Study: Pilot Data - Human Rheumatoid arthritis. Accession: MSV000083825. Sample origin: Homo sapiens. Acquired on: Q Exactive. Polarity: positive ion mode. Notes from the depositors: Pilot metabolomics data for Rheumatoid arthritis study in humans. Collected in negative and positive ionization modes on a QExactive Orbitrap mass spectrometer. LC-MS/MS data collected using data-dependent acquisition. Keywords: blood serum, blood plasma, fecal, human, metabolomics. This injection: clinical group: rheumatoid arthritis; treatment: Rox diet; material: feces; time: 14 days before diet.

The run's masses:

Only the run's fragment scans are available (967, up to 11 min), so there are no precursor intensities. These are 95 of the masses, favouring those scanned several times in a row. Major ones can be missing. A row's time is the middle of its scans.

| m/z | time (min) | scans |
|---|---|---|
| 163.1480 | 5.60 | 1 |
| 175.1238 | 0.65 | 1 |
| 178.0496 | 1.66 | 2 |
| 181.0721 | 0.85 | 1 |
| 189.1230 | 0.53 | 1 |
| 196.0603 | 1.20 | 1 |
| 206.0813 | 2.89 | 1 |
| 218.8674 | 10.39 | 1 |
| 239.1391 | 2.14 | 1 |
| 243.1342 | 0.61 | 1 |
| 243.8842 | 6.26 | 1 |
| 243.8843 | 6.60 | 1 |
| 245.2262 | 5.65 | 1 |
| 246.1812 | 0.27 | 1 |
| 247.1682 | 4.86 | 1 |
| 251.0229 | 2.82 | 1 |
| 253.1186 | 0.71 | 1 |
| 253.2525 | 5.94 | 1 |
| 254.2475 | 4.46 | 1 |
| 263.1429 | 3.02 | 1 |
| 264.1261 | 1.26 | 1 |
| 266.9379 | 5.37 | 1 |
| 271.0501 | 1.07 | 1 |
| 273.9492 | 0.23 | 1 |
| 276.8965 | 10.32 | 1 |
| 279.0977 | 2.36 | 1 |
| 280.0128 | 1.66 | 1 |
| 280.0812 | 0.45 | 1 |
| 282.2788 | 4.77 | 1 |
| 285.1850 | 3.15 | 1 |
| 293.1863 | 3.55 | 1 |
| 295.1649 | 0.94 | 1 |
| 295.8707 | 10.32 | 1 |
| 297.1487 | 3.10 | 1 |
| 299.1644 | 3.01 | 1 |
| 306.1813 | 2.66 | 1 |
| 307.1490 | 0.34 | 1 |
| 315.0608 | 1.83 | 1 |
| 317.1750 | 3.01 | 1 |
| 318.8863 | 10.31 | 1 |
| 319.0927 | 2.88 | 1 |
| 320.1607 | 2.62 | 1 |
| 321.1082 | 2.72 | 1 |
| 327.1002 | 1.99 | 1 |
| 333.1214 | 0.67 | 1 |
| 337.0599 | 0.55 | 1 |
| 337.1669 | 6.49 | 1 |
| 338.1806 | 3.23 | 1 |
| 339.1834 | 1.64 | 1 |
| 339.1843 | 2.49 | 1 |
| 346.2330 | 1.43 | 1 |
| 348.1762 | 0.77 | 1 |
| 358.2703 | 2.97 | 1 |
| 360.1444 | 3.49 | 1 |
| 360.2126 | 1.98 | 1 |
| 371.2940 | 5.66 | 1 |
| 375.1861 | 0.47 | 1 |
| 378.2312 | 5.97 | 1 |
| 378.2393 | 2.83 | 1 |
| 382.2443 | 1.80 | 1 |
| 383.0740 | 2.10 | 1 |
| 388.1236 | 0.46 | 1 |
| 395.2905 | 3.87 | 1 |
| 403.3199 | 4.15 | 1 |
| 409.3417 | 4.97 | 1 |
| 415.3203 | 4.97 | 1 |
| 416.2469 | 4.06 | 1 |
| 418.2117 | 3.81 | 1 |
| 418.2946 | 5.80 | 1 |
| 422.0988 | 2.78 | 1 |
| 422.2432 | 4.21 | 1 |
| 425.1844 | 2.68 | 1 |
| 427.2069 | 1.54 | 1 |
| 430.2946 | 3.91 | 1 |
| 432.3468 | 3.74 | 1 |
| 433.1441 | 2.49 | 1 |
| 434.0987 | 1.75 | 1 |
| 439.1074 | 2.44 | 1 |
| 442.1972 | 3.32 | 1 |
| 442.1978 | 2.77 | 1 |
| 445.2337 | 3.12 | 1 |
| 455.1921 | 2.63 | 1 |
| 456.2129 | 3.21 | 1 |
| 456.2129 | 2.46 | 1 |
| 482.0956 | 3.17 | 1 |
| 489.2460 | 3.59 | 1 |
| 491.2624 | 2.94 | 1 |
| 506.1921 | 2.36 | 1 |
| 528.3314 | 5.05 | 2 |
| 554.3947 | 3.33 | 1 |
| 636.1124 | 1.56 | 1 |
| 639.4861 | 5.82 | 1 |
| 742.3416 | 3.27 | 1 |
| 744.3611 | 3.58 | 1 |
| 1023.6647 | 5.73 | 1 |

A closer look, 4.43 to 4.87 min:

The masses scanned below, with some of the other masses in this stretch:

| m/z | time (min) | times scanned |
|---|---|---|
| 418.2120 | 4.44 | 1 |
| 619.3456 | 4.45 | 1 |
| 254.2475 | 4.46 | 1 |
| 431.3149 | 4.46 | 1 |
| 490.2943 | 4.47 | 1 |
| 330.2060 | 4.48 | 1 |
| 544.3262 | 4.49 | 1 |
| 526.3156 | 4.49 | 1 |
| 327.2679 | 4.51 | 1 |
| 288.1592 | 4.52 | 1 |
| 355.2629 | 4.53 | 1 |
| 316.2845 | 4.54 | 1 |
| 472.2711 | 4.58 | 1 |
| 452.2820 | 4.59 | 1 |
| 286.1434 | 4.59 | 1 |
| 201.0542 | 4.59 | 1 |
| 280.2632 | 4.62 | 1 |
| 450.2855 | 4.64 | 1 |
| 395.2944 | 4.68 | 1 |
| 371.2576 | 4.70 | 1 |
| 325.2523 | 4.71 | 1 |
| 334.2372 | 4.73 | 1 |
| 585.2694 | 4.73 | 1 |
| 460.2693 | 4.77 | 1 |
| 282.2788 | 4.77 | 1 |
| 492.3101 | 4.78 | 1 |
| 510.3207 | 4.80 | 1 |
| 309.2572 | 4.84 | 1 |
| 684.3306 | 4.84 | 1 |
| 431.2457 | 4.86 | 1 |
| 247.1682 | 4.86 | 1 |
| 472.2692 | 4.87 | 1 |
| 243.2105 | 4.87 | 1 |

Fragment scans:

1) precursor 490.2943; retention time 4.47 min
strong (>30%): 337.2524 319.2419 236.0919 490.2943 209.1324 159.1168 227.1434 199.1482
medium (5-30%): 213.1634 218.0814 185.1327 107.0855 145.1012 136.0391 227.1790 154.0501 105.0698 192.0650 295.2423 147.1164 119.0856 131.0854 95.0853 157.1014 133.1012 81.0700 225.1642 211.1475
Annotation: The ion is best explained as C31H40NO4+.
Fragment ions:
- m/z 81.0700 C6H9+
- m/z 95.0853 C7H11+
- m/z 105.0698 C8H9+
- m/z 107.0855 C8H11+
- m/z 119.0856 C9H11+
- m/z 131.0854 C10H11+
- m/z 133.1012 C10H13+
- m/z 136.0391 C7H6NO2+
- m/z 145.1012 C11H13+
- m/z 147.1164 C11H15+
- m/z 154.0501 C7H8NO3+
- m/z 157.1014 C12H13+
- m/z 159.1168 C12H15+
- m/z 185.1327 C14H17+
- m/z 192.0650 C10H10NO3+
- m/z 199.1482 C15H19+
- m/z 209.1324 C16H17+
- m/z 211.1475 C16H19+
- m/z 213.1634 C16H21+
- m/z 218.0814 C12H12NO3+
- m/z 225.1642 C17H21+
- m/z 227.1434 C16H19O+
- m/z 227.1790 C17H23+
- m/z 236.0919 C12H14NO4+
- m/z 295.2423 C22H31+
- m/z 319.2419 C24H31+
- m/z 337.2524 C24H33O+
- m/z 490.2943 precursor

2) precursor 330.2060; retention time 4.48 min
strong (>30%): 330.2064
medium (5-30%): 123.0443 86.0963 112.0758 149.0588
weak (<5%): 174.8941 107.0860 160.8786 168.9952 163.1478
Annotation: Ion formula C20H28NO3+; adduct and structure open.
Fragment ions:
- m/z 86.0963 C5H12N+
- m/z 107.0860 C8H11+
- m/z 112.0758 C6H10NO+
- m/z 123.0443 C7H7O2+
- m/z 149.0588 C9H9O2+
- m/z 163.1478 C12H19+
- m/z 330.2064 precursor

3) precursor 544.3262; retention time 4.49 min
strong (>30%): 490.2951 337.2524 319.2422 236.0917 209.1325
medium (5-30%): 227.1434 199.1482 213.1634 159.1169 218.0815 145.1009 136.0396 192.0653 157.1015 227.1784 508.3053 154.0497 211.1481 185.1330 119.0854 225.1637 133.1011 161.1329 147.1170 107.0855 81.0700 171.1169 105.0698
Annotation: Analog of Ldopa-ca (CC(CCC(=O)NC(Cc1ccc(O)c(O)c1)C(=O)O)C1CCC2C3C(O)CC4CC(O)CCC4(C)C3CC(O)C12C); mass difference -44.0262, -C2H4O. So [M+H]+ of C31H45NO7. Treat the relationship as a lead only.
Fragment ions:
- m/z 81.0700 C6H9+
- m/z 105.0698 C8H9+
- m/z 107.0855 C8H11+
- m/z 119.0854 C9H11+
- m/z 133.1011 C10H13+
- m/z 145.1009 C11H13+
- m/z 147.1170 C11H15+
- m/z 154.0497 C7H8NO3+
- m/z 157.1015 C12H13+
- m/z 159.1169 C12H15+
- m/z 171.1169 C13H15+
- m/z 185.1330 C14H17+
- m/z 199.1482 C15H19+
- m/z 209.1325 C16H17+
- m/z 211.1481 C16H19+
- m/z 213.1634 C16H21+
- m/z 225.1637 C17H21+
- m/z 227.1434 C16H19O+
- m/z 236.0917 C12H14NO4+
- m/z 319.2422 C24H31+
- m/z 337.2524 C24H33O+
- m/z 490.2951 C31H40NO4+
- m/z 508.3053 C31H42NO5+

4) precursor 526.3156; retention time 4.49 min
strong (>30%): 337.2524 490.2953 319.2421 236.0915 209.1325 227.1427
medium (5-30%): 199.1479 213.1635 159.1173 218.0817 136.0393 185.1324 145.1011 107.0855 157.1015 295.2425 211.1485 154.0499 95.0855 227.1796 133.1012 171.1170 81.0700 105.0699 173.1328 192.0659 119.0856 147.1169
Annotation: Appears at about the same time as scan 3, and the two masses fit one molecule, C31H45NO7, as [M+H]+ there and [M+H-H2O]+ here. So this ion is probably C31H44NO6+.
Fragment ions:
- m/z 81.0700 C6H9+
- m/z 95.0855 C7H11+
- m/z 105.0699 C8H9+
- m/z 107.0855 C8H11+
- m/z 119.0856 C9H11+
- m/z 133.1012 C10H13+
- m/z 145.1011 C11H13+
- m/z 147.1169 C11H15+
- m/z 154.0499 C7H8NO3+
- m/z 157.1015 C12H13+
- m/z 159.1173 C12H15+
- m/z 171.1170 C13H15+
- m/z 173.1328 C13H17+
- m/z 185.1324 C14H17+
- m/z 199.1479 C15H19+
- m/z 209.1325 C16H17+
- m/z 211.1485 C16H19+
- m/z 213.1635 C16H21+
- m/z 227.1427 C16H19O+
- m/z 227.1796 C17H23+
- m/z 236.0915 C12H14NO4+
- m/z 295.2425 C22H31+
- m/z 319.2421 C24H31+
- m/z 337.2524 C24H33O+
- m/z 490.2953 C31H40NO4+

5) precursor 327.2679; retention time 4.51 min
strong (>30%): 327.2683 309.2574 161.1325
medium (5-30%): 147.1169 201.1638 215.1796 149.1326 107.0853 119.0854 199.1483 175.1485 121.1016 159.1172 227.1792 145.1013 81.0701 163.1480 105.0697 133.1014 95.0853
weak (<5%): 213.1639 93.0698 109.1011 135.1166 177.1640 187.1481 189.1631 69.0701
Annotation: Ion formula C23H35O+; adduct and structure open. Class: Steroids and steroid derivatives.
Fragment ions:
- m/z 69.0701 C5H9+
- m/z 81.0701 C6H9+
- m/z 93.0698 C7H9+
- m/z 95.0853 C7H11+
- m/z 105.0697 C8H9+
- m/z 107.0853 C8H11+
- m/z 109.1011 C8H13+
- m/z 119.0854 C9H11+
- m/z 121.1016 C9H13+
- m/z 133.1014 C10H13+
- m/z 135.1166 C10H15+
- m/z 145.1013 C11H13+
- m/z 147.1169 C11H15+
- m/z 149.1326 C11H17+
- m/z 159.1172 C12H15+
- m/z 161.1325 C12H17+
- m/z 163.1480 C12H19+
- m/z 175.1485 C13H19+
- m/z 177.1640 C13H21+
- m/z 187.1481 C14H19+
- m/z 189.1631 C14H21+
- m/z 199.1483 C15H19+
- m/z 201.1638 C15H21+
- m/z 213.1639 C16H21+
- m/z 215.1796 C16H23+
- m/z 227.1792 C17H23+
- m/z 309.2574 C23H33+
- m/z 327.2683 precursor
Chance of each structure for C23H34O [M+H]+:
- C=C1C=CCC23CCC4C(CCC5CC(O)CCC54C)C2CCC13: 0.07
- C#CC(C)C1CCC2C3CC=C4CC(O)CCC4(C)C3CCC12C: 0.06
- CC1CC(O)CC2CCC3=C4CCC5CCCCC5C4=CCC3C12: 0.03
- not listed: 0.84

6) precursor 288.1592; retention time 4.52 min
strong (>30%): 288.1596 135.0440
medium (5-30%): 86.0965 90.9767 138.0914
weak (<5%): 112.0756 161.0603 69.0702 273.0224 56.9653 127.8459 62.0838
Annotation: Neutral formula C17H21NO3 ([M+H]+); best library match Piperanine, SMILES O=C(C=CCCc1ccc2c(c1)OCO2)N1CCCCC1. A positional isomer or stereoisomer could give the same spectrum. Class: Organoheterocyclic compounds > Benzodioxoles.
Fragment ions:
- m/z 69.0702 C5H9+
- m/z 86.0965 C5H12N+ (piece *N1CCCCC1)
- m/z 112.0756 C6H10NO+ (piece *C(=O)N1CCCCC1)
- m/z 135.0440 C8H7O2+ methylenedioxybenzyl or methoxybenzoyl
- m/z 138.0914 C8H12NO+ (piece *C=CC(=O)N1CCCCC1)
- m/z 161.0603 C10H9O2+
- m/z 288.1596 precursor

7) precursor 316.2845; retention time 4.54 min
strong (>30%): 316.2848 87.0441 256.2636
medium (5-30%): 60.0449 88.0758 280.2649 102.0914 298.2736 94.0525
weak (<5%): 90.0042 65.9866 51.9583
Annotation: Likely formula C18H37NO3 ([M+H]+, ion C18H38NO3+).
Fragment ions:
- m/z 60.0449 C2H6NO+
- m/z 87.0441 C4H7O2+
- m/z 88.0758 C4H10NO+
- m/z 102.0914 C5H12NO+
- m/z 256.2636 C16H34NO+
- m/z 298.2736 C18H36NO2+
- m/z 316.2848 precursor
Chance of each structure for C18H37NO3 [M+H]+:
- 2-[dodecyl(2-hydroxyethyl)amino]ethyl acetate, CCCCCCCCCCCCN(CCO)CCOC(C)=O: 0.22
- not listed: 0.78

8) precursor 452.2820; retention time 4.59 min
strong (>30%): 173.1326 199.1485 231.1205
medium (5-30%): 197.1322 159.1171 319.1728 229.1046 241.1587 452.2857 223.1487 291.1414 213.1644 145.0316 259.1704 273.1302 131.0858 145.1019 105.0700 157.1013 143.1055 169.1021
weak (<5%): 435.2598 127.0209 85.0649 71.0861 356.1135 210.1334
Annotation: Candidate ion formulas, none certain: C25H42NO4S+ 0.68. Assuming C25H42NO4S+: fragments: 319.1728 C19H27O2S+, 291.1414 C17H23O2S+, 259.1704 C17H23O2+, 241.1587 C17H21O+, 231.1205 C15H19S+, 229.1046 C15H17S+, 223.1487 C17H19+, 213.1644 C16H21+, 199.1485 C15H19+, 197.1322 C15H17+, 173.1326 C13H17+, 169.1021 C13H13+, 159.1171 C12H15+, 157.1013 C12H13+, 145.1019 C11H13+, 145.0316 C6H9O2S+, 131.0858 C10H11+, 127.0209 C6H7OS+, 105.0700 C8H9+, 85.0649 C5H9O+, 71.0861 C5H11+. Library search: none.

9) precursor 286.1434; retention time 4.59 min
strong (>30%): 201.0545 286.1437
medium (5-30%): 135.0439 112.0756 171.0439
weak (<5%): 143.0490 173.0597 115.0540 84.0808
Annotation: [M+H]+, C17H19NO3, C1CCCN(C(=O)C=CC=Cc2ccc3c(c2)OCO3)C1, Piperine [level 2] No standard was run, so an isomer is possible. Compound class: Alkaloids and derivatives.
Fragment ions:
- m/z 84.0808 C5H10N+ tetrahydropyridinium (piperidine type)
- m/z 112.0756 C6H10NO+ (piece *C(=O)N1CCCCC1)
- m/z 115.0540 C9H7+
- m/z 135.0439 C8H7O2+
- m/z 143.0490 C10H7O+
- m/z 171.0439 C11H7O2+
- m/z 173.0597 C11H9O2+ (piece *C=CC=Cc1ccc2c(c1)OCO2)
- m/z 201.0545 C12H9O3+ (piece *C(=O)C=CC=Cc1ccc2c(c1)OCO2)
- m/z 286.1437 precursor

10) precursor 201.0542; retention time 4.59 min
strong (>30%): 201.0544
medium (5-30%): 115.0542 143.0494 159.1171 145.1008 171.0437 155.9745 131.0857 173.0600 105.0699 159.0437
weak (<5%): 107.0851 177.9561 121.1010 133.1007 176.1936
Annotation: Likely Piperic Acid, O=C(O)C=CC=Cc1ccc2c(c1)OCO2 (C12H10O4, [M+H-H2O]+).

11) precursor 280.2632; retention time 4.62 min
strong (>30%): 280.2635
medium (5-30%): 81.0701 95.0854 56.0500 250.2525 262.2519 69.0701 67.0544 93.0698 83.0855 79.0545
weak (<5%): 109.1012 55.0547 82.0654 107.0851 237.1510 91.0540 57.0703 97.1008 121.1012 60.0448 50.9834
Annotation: Ion formula C18H34NO+; adduct and structure open.
Fragment ions:
- m/z 55.0547 C4H7+
- m/z 56.0500 C3H6N+
- m/z 57.0703 C4H9+
- m/z 60.0448 C2H6NO+
- m/z 67.0544 C5H7+
- m/z 69.0701 C5H9+
- m/z 79.0545 C6H7+
- m/z 81.0701 C6H9+
- m/z 82.0654 C5H8N+
- m/z 83.0855 C6H11+
- m/z 91.0540 C7H7+
- m/z 93.0698 C7H9+
- m/z 95.0854 C7H11+
- m/z 97.1008 C7H13+
- m/z 107.0851 C8H11+
- m/z 109.1012 C8H13+
- m/z 121.1012 C9H13+
- m/z 250.2525 C17H32N+
- m/z 262.2519 C18H32N+
- m/z 280.2635 precursor

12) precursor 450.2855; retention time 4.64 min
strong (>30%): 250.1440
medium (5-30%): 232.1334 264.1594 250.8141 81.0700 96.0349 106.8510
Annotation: Ion formula probably C25H40NO6+. A better scan would help confirm this.
Fragment ions:
- m/z 81.0700 C6H9+
- m/z 232.1334 C14H18NO2+
- m/z 250.1440 C14H20NO3+
- m/z 264.1594 C15H22NO3+

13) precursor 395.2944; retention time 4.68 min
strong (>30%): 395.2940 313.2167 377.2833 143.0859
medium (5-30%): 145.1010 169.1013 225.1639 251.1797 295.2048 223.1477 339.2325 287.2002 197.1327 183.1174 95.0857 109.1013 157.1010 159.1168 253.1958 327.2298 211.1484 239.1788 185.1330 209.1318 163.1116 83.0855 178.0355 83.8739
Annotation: Ion formula C27H39O2+; adduct and structure open. Class: Steroids and steroid derivatives.
Fragment ions:
- m/z 83.0855 C6H11+
- m/z 95.0857 C7H11+
- m/z 109.1013 C8H13+
- m/z 143.0859 C11H11+
- m/z 145.1010 C11H13+
- m/z 157.1010 C12H13+
- m/z 159.1168 C12H15+
- m/z 163.1116 C11H15O+
- m/z 169.1013 C13H13+
- m/z 183.1174 C14H15+
- m/z 185.1330 C14H17+
- m/z 197.1327 C15H17+
- m/z 209.1318 C16H17+
- m/z 211.1484 C16H19+
- m/z 223.1477 C17H19+
- m/z 225.1639 C17H21+
- m/z 239.1788 C18H23+
- m/z 251.1797 C19H23+
- m/z 253.1958 C19H25+
- m/z 287.2002 C19H27O2+
- m/z 295.2048 C21H27O+
- m/z 313.2167 C21H29O2+
- m/z 339.2325 C23H31O2+
- m/z 377.2833 C27H37O+
- m/z 395.2940 precursor

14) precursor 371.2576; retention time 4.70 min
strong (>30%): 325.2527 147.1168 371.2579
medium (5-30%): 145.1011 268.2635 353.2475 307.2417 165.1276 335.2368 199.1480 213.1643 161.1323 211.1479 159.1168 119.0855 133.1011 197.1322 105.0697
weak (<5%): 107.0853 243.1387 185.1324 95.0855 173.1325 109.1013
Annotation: Ion formula C24H35O3+; adduct and structure open. Class: Steroids and steroid derivatives.
Fragment ions:
- m/z 105.0697 C8H9+
- m/z 107.0853 C8H11+
- m/z 119.0855 C9H11+
- m/z 133.1011 C10H13+
- m/z 145.1011 C11H13+
- m/z 147.1168 C11H15+
- m/z 159.1168 C12H15+
- m/z 161.1323 C12H17+
- m/z 165.1276 C11H17O+
- m/z 197.1322 C15H17+
- m/z 199.1480 C15H19+
- m/z 211.1479 C16H19+
- m/z 213.1643 C16H21+
- m/z 243.1387 C16H19O2+
- m/z 307.2417 C23H31+
- m/z 325.2527 C23H33O+
- m/z 335.2368 C24H31O+
- m/z 353.2475 C24H33O2+
- m/z 371.2579 precursor

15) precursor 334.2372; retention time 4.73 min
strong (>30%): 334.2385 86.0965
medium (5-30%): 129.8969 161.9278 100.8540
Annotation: Ion formula C20H32NO3+; adduct and structure open.
Fragment ions:
- m/z 86.0965 C5H12N+
- m/z 334.2385 precursor

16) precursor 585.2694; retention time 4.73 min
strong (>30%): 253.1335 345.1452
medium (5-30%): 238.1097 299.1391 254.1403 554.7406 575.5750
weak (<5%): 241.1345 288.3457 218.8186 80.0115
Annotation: Likely formula C33H36N4O6 ([M+H]+, ion C33H37N4O6+). Class: Tetrapyrroles and derivatives.
Fragment ions:
- m/z 238.1097 C15H14N2O+•
- m/z 241.1345 C15H17N2O+
- m/z 253.1335 C16H17N2O+
- m/z 299.1391 C17H19N2O3+
- m/z 345.1452 C18H21N2O5+
Chance of each structure for C33H36N4O6 [M+H]+:
- C=CC1=C(C)C(=Cc2[nH]c(Cc3[nH]c(C=C4NC(=O)C(C)=C4CCC(=O)O)c(CCC(=O)O)c3C)c(C)c2C=C)NC1=O: 0.14
- C=CC1=C(C)C(=O)NC1=Cc1[nH]c(Cc2[nH]c(C=C3NC(=O)C(C)=C3CCC(=O)O)c(CCC(=O)O)c2C)c(C=C)c1C: 0.07
- C=C=c1c(C)c(O)[nH]c1=Cc1[nH]c(Cc2[nH]c(C=c3[nH]c(O)c(C)c3=CCC(=O)O)c(CCC(=O)O)c2C)c(C)c1C=C: 0.04
- not listed: 0.75

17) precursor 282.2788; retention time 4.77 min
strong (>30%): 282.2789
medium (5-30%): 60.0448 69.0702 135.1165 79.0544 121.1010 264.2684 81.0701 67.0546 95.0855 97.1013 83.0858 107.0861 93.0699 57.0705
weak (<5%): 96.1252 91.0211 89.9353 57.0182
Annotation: Ion formula C18H36NO+; adduct and structure open.
Fragment ions:
- m/z 57.0705 C4H9+
- m/z 60.0448 C2H6NO+
- m/z 67.0546 C5H7+
- m/z 69.0702 C5H9+
- m/z 79.0544 C6H7+
- m/z 81.0701 C6H9+
- m/z 83.0858 C6H11+
- m/z 93.0699 C7H9+
- m/z 95.0855 C7H11+
- m/z 97.1013 C7H13+
- m/z 107.0861 C8H11+
- m/z 121.1010 C9H13+
- m/z 135.1165 C10H15+
- m/z 264.2684 C18H34N+
- m/z 282.2789 precursor

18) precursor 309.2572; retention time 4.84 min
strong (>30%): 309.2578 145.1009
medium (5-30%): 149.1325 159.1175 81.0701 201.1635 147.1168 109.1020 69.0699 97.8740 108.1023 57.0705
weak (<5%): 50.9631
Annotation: Ion formula probably C23H33+.
Fragment ions:
- m/z 57.0705 C4H9+
- m/z 69.0699 C5H9+
- m/z 81.0701 C6H9+
- m/z 109.1020 C8H13+
- m/z 145.1009 C11H13+
- m/z 147.1168 C11H15+
- m/z 149.1325 C11H17+
- m/z 159.1175 C12H15+
- m/z 201.1635 C15H21+
- m/z 309.2578 precursor

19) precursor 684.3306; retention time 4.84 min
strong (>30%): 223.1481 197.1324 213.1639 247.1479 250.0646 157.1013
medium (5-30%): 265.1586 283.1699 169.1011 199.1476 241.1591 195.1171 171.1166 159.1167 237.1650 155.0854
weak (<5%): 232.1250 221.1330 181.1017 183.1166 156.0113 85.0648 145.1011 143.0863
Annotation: By mass alone: 171.1166 C13H15+, 169.1011 C13H13+, 159.1167 C12H15+, 157.1013 C12H13+, 155.0854 C12H11+. Candidate ion formulas, none certain: C44H46NO6+ 0.22. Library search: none.

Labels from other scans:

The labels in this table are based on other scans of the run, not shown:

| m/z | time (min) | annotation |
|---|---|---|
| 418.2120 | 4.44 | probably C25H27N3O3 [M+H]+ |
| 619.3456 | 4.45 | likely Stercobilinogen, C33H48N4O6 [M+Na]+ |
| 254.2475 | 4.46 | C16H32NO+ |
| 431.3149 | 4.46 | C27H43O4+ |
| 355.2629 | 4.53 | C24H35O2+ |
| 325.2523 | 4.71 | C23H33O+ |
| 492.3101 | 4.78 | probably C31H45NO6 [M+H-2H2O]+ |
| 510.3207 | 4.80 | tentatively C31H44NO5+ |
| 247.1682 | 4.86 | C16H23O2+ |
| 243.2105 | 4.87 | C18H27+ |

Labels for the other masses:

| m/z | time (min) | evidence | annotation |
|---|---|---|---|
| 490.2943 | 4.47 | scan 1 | C31H40NO4+ |
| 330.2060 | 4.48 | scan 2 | C20H28NO3+ |
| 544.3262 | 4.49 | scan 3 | probably C31H45NO7 [M+H]+ |
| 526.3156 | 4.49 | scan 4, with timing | probably [M+H-H2O]+ of the molecule that gives 544.3262 (C31H45NO7) |
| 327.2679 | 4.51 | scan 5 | C23H35O+ |
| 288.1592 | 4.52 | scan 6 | putatively Piperanine, C17H21NO3 [M+H]+ |
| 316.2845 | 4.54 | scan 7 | probably C18H37NO3 [M+H]+ |
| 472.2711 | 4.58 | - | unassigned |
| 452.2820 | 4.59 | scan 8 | unassigned |
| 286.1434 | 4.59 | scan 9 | putatively Piperine, C17H19NO3 [M+H]+ |
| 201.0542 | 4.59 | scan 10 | likely Piperic Acid, C12H10O4 [M+H-H2O]+ |
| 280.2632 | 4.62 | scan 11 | C18H34NO+ |
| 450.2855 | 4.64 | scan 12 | tentatively C25H40NO6+ |
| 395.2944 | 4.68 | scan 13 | C27H39O2+ |
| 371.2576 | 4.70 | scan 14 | C24H35O3+ |
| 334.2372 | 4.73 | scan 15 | C20H32NO3+ |
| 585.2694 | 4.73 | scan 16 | probably C33H36N4O6 [M+H]+ |
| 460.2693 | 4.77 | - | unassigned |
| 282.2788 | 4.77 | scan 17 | C18H36NO+ |
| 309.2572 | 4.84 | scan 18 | tentatively C23H33+ |
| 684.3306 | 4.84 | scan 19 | unassigned |
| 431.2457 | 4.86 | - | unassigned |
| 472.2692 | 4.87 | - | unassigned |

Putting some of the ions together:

- At 4.49 min, 2 masses probably come from one molecule, C31H45NO7: 544.3262 [M+H]+ and 526.3156 [M+H-H2O]+.